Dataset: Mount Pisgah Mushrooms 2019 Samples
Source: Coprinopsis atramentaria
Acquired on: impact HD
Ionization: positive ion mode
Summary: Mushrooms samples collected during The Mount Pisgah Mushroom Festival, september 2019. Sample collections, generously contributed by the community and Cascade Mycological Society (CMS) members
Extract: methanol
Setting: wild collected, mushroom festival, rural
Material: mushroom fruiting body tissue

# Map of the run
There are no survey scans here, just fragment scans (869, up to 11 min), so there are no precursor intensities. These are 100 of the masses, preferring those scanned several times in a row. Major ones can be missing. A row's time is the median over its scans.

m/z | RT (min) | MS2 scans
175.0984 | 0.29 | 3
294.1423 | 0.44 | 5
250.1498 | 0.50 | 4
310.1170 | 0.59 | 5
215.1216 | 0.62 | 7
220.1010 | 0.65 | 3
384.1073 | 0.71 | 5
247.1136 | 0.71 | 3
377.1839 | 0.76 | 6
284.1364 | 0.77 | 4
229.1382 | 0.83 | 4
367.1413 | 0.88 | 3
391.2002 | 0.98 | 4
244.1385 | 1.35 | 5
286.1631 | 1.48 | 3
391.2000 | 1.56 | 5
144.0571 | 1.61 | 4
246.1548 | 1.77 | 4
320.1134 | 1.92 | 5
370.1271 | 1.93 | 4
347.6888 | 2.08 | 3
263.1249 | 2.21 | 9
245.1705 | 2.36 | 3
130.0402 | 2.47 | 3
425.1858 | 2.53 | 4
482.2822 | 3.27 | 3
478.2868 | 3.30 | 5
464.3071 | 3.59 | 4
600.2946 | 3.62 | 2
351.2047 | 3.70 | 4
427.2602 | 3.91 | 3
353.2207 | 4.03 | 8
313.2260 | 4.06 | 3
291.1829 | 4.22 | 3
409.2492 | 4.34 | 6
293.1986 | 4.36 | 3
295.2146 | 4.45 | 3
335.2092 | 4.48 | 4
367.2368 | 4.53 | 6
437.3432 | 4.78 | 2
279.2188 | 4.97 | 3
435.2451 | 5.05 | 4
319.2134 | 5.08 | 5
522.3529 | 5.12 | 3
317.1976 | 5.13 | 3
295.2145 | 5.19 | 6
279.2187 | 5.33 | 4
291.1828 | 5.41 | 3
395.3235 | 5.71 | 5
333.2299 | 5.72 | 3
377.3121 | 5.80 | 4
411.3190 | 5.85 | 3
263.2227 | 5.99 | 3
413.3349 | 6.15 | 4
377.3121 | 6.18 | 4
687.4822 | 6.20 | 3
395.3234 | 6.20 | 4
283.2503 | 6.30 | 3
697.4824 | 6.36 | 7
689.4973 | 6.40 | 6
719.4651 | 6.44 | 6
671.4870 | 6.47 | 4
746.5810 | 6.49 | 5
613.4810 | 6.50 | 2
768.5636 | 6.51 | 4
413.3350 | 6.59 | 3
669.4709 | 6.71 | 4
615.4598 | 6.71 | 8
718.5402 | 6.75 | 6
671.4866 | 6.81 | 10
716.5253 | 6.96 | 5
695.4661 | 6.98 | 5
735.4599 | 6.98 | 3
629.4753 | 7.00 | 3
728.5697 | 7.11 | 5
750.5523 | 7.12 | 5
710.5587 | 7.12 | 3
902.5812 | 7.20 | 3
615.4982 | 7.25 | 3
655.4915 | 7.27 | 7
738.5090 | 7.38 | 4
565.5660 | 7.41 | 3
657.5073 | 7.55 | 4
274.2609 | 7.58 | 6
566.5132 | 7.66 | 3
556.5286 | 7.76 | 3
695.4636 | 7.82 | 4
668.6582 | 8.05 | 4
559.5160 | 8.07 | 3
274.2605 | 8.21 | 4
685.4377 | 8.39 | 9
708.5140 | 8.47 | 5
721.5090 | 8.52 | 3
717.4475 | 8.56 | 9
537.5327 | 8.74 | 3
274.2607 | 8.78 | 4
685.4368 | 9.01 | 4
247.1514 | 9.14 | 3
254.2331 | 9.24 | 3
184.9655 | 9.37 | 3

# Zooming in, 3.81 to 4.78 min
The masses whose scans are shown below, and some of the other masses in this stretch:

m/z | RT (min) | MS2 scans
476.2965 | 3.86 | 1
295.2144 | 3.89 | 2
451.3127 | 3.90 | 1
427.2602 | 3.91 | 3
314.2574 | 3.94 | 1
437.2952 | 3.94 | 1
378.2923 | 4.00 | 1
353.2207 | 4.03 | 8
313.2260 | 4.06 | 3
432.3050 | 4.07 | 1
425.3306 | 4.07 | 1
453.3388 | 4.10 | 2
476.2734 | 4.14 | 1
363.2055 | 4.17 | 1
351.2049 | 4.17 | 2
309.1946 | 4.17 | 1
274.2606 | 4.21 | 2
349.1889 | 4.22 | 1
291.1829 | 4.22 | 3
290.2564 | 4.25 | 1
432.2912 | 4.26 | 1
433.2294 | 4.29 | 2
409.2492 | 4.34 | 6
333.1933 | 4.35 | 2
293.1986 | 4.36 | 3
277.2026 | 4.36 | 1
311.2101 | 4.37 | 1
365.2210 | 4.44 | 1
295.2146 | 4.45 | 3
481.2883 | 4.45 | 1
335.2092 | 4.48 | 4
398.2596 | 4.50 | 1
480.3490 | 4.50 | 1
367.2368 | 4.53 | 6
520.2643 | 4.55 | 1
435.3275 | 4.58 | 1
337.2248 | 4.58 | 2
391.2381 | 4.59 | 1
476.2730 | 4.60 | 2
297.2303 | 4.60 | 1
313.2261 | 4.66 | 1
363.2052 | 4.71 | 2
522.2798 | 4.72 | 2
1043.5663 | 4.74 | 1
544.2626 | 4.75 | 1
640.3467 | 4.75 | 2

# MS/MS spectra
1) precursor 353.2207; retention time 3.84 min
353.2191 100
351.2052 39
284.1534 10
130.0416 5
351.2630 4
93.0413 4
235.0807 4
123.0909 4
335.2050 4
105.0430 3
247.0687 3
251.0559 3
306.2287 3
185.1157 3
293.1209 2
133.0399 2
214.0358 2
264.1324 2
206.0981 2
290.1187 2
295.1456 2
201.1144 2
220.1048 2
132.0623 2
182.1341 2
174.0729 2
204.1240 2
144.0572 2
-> Ion formula probably C20H30N2NaO2+. This scan alone may not settle the call.

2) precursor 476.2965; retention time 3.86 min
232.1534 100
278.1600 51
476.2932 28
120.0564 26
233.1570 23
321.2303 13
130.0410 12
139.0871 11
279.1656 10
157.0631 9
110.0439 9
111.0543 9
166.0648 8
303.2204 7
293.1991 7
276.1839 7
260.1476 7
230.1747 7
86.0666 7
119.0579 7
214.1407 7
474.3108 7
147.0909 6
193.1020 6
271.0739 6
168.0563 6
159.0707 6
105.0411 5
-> Fragments with one fitting formula: 147.0909 C9H11N2+, 139.0871 C7H11N2O+.

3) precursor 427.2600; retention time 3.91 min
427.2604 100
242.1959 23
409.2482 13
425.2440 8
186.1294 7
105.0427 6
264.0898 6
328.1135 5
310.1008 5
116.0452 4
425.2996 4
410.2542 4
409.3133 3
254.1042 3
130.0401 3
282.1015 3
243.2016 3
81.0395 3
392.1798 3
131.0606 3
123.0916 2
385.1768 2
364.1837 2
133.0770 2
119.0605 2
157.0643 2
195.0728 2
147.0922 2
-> Ion formula probably C25H35N2O4+.

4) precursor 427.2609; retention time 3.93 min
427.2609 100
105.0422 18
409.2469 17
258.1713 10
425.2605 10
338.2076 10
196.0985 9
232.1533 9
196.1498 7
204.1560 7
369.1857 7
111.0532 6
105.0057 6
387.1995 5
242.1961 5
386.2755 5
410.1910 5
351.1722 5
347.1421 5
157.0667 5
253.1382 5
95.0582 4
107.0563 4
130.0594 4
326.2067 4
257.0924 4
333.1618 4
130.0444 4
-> Unknown.

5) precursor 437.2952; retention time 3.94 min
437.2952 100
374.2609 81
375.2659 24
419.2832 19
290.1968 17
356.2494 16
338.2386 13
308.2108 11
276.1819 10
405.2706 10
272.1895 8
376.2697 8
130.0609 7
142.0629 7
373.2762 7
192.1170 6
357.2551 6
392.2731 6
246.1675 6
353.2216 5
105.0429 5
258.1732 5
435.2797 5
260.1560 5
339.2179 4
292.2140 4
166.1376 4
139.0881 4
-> Neutral losses: H2O to 419.2832. Tentative formulas, best first: C23H41N4O2S+, score 0.08.

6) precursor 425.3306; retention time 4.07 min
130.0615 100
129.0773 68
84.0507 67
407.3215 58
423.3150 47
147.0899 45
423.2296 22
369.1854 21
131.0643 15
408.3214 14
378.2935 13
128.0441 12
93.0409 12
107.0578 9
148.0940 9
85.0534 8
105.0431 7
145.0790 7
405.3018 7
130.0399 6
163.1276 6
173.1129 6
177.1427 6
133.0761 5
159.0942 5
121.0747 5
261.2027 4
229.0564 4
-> Fragments with one fitting formula: 133.0761 C8H9N2+, 130.0399 C7H4N3+.

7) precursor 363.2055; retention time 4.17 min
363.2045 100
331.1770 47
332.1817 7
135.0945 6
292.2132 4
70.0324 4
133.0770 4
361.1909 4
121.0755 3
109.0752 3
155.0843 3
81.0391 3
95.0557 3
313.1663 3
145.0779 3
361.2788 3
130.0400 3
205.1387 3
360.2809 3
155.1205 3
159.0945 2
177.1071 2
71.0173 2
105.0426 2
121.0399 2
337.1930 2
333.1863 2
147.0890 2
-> Likely formula C21H28N2O2 ([M+Na]+, ion C21H28N2NaO2+). Another ion of the same compound would help confirm this. Confidence 0.70.
Peaks: 105.0426: C4H6N2Na+; 109.0752: C6H9N2+; 121.0399: C6H5N2O+; 121.0755: C7H9N2+; 133.0770: C8H9N2+; 147.0890: C7H12N2Na+; 331.1770: C20H24N2NaO+ loss of CH4O; 363.2045: C21H28N2NaO2+ precursor

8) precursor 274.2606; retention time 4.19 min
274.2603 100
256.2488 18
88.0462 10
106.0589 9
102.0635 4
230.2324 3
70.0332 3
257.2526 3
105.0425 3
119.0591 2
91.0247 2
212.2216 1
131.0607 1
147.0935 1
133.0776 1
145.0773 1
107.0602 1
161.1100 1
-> Neutral losses: H2O to 256.2488.

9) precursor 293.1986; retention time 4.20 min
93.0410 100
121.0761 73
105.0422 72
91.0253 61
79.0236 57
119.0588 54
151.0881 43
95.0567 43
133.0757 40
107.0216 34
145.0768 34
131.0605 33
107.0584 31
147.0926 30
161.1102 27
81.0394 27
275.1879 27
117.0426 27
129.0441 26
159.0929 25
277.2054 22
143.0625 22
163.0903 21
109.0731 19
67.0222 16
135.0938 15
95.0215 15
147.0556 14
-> Neutral losses: H2O to 275.1879. Fragments with one fitting formula: 133.0757 C8H9N2+, 131.0605 C8H7N2+, 129.0441 C8H5N2+, 121.0761 C7H9N2+.

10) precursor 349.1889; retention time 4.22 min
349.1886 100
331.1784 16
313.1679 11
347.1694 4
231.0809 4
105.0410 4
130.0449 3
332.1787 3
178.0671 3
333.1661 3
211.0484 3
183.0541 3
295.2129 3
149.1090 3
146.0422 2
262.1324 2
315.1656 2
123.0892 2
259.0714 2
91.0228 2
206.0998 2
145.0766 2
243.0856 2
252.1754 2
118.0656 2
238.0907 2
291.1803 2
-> Neutral losses: H2O to 331.1784, 2 H2O to 313.1679. Fragments with one fitting formula: 118.0656 C8H8N+.

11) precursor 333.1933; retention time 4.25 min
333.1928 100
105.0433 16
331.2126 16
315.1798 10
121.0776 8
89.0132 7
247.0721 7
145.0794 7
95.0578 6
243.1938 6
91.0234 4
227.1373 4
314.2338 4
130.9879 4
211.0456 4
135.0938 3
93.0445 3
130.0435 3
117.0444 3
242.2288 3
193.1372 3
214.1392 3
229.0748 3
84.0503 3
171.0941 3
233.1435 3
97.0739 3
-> Fragments with one fitting formula: 117.0444 C7H5N2+, 93.0445 C5H5N2+.

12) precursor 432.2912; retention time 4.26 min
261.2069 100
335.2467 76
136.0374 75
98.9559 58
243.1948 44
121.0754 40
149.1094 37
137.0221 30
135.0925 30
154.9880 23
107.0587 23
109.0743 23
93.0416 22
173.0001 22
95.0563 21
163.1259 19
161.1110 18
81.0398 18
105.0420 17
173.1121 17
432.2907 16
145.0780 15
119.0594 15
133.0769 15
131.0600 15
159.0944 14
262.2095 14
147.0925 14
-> Ion formula probably C29H38NO2+. This scan alone may not settle the call. Much of the strong signal is not assigned to this ion.

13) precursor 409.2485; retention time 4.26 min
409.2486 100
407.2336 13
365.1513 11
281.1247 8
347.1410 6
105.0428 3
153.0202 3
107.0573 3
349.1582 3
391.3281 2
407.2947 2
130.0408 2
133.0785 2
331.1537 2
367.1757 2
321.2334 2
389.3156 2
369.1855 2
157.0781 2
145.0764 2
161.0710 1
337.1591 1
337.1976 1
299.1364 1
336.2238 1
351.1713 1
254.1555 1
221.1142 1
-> Ion formula probably C25H33N2O3+. This scan alone may not settle the call.

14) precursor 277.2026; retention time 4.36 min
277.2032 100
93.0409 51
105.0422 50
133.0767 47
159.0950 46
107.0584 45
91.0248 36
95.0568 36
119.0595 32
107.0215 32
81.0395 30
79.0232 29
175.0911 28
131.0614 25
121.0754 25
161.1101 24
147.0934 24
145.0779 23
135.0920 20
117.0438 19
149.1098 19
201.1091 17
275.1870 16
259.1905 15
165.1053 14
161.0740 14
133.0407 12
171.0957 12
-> Neutral losses: H2O to 259.1905. Fragments with one fitting formula: 135.0920 C8H11N2+, 121.0754 C7H9N2+, 119.0595 C7H7N2+.

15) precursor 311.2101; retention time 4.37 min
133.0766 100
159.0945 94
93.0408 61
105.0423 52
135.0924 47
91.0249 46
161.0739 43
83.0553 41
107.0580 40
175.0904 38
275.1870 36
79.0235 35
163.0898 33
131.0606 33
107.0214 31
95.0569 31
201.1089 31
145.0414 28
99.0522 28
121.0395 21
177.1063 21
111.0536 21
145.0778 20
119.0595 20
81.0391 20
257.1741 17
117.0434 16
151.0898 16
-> Fragments with one fitting formula: 131.0606 C8H7N2+, 119.0595 C7H7N2+.

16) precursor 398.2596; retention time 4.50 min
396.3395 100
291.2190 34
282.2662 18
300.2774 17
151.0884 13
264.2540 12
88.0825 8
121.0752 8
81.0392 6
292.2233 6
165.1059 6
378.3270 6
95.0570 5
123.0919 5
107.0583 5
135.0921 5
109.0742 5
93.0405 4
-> Fragments with one fitting formula: 123.0919 C7H11N2+, 121.0752 C7H9N2+.

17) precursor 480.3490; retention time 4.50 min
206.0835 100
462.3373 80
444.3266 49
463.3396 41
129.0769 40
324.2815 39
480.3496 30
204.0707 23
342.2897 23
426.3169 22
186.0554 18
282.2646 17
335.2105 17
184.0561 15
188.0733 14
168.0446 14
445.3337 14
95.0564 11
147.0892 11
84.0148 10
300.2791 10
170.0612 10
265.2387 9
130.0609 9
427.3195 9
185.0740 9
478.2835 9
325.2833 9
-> Neutral losses: H2O to 462.3373, 2 H2O to 444.3266, 3 H2O to 426.3169.

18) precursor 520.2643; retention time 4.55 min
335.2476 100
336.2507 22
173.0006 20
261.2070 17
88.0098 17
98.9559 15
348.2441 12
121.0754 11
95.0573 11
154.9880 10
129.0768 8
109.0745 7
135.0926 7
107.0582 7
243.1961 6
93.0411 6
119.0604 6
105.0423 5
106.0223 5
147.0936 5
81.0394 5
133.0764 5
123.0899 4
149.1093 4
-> Fragments with one fitting formula: 121.0754 C7H9N2+, 119.0604 C7H7N2+.

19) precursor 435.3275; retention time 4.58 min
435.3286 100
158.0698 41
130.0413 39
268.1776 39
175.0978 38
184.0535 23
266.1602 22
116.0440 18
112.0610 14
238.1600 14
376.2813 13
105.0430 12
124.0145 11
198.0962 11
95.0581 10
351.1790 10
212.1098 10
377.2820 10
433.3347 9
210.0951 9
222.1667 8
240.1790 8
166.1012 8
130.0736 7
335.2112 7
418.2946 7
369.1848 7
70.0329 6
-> Not annotated.

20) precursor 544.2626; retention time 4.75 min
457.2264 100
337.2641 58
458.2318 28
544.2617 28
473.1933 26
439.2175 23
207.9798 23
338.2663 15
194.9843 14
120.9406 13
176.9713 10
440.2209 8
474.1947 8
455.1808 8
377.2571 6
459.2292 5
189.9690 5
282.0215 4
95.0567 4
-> Tentative formulas, best first: C29H36F2N3O5+, score 0.14.

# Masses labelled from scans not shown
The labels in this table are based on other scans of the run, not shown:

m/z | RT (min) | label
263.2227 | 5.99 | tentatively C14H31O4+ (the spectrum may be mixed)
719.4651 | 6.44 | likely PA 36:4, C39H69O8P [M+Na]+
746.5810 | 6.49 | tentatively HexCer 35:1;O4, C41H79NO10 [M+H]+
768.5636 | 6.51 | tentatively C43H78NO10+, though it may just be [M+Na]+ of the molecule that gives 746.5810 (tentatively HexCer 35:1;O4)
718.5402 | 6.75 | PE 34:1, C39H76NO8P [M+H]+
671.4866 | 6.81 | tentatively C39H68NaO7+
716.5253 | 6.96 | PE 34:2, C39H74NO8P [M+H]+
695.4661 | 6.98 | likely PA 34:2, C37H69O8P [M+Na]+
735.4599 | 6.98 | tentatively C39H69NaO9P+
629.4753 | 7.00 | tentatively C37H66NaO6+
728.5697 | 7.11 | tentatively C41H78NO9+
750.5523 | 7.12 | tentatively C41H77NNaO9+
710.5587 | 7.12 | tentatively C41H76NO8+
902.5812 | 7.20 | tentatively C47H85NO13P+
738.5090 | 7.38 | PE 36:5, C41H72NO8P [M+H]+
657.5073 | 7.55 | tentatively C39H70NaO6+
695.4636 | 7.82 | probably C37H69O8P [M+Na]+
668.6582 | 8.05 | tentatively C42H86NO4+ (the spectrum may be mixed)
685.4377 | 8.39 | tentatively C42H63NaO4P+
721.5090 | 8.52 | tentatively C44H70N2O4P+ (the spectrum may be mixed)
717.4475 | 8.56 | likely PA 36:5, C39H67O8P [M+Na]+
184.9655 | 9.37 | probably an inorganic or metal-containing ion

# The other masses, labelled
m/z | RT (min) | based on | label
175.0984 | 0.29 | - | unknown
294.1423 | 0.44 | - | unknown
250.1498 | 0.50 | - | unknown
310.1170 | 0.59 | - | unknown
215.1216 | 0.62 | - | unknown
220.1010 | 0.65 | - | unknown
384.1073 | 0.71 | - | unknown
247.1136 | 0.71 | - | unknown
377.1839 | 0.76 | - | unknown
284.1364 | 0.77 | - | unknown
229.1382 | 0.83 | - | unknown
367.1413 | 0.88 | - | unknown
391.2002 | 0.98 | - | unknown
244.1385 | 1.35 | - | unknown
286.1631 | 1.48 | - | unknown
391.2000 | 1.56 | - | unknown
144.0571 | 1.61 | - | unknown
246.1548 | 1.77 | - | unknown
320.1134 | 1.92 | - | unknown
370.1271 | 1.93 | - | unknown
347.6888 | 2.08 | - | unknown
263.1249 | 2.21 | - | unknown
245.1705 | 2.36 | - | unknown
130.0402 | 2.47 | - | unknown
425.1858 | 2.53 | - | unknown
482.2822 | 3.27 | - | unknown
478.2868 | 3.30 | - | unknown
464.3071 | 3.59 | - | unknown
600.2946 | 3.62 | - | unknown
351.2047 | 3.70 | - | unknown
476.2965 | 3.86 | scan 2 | unknown
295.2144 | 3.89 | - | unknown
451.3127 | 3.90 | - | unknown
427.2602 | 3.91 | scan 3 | tentatively C25H35N2O4+
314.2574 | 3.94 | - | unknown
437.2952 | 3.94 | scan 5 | unknown
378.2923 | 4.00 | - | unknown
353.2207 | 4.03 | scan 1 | tentatively C20H30N2NaO2+
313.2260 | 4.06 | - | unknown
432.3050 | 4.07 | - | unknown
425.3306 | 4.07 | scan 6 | unknown
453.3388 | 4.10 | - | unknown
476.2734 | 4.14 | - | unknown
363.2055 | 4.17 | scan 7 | probably C21H28N2O2 [M+Na]+
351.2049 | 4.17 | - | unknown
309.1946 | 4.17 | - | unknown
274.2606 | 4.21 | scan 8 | unknown
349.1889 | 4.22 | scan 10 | unknown
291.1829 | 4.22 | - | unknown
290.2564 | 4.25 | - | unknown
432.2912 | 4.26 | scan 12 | tentatively C29H38NO2+ (the spectrum may be mixed)
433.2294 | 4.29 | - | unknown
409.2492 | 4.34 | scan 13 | tentatively C25H33N2O3+
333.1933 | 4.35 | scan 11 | unknown
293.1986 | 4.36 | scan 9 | unknown
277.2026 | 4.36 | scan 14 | unknown
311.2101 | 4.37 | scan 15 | unknown
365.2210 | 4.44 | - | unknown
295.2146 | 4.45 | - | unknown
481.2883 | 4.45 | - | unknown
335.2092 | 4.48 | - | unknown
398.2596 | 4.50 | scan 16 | unknown
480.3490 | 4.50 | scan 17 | unknown
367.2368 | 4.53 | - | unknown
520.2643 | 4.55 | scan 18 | unknown
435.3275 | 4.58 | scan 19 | unknown
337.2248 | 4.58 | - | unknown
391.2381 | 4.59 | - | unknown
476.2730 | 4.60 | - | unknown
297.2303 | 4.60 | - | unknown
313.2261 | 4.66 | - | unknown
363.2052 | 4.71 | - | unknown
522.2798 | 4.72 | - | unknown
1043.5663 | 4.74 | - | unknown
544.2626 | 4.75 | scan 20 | unknown
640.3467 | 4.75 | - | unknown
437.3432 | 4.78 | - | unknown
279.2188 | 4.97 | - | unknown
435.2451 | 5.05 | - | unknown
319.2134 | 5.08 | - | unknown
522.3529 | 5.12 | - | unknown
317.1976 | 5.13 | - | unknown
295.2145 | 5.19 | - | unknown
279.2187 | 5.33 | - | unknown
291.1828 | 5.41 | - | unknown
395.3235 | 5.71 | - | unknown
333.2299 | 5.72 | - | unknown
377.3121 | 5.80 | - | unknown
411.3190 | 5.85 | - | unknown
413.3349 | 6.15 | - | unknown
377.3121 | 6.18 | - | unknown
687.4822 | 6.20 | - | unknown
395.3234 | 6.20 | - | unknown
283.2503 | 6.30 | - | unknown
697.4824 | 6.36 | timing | probably [M+H]+ of the molecule that gives 719.4651 (likely PA 36:4)
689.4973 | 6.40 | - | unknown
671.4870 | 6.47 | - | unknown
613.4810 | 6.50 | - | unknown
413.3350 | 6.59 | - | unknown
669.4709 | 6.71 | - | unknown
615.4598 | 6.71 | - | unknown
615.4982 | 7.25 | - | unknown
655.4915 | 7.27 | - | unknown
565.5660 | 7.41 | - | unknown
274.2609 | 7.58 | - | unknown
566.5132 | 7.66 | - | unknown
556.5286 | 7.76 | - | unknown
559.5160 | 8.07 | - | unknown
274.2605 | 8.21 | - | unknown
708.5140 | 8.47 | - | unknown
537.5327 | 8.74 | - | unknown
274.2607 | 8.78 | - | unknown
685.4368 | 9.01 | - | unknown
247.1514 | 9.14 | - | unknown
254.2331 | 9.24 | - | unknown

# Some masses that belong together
- At 6.44 min, 2 masses probably come from one molecule, likely PA 36:4 (C39H69O8P): 719.4651 [M+Na]+ and 697.4824 [M+H]+.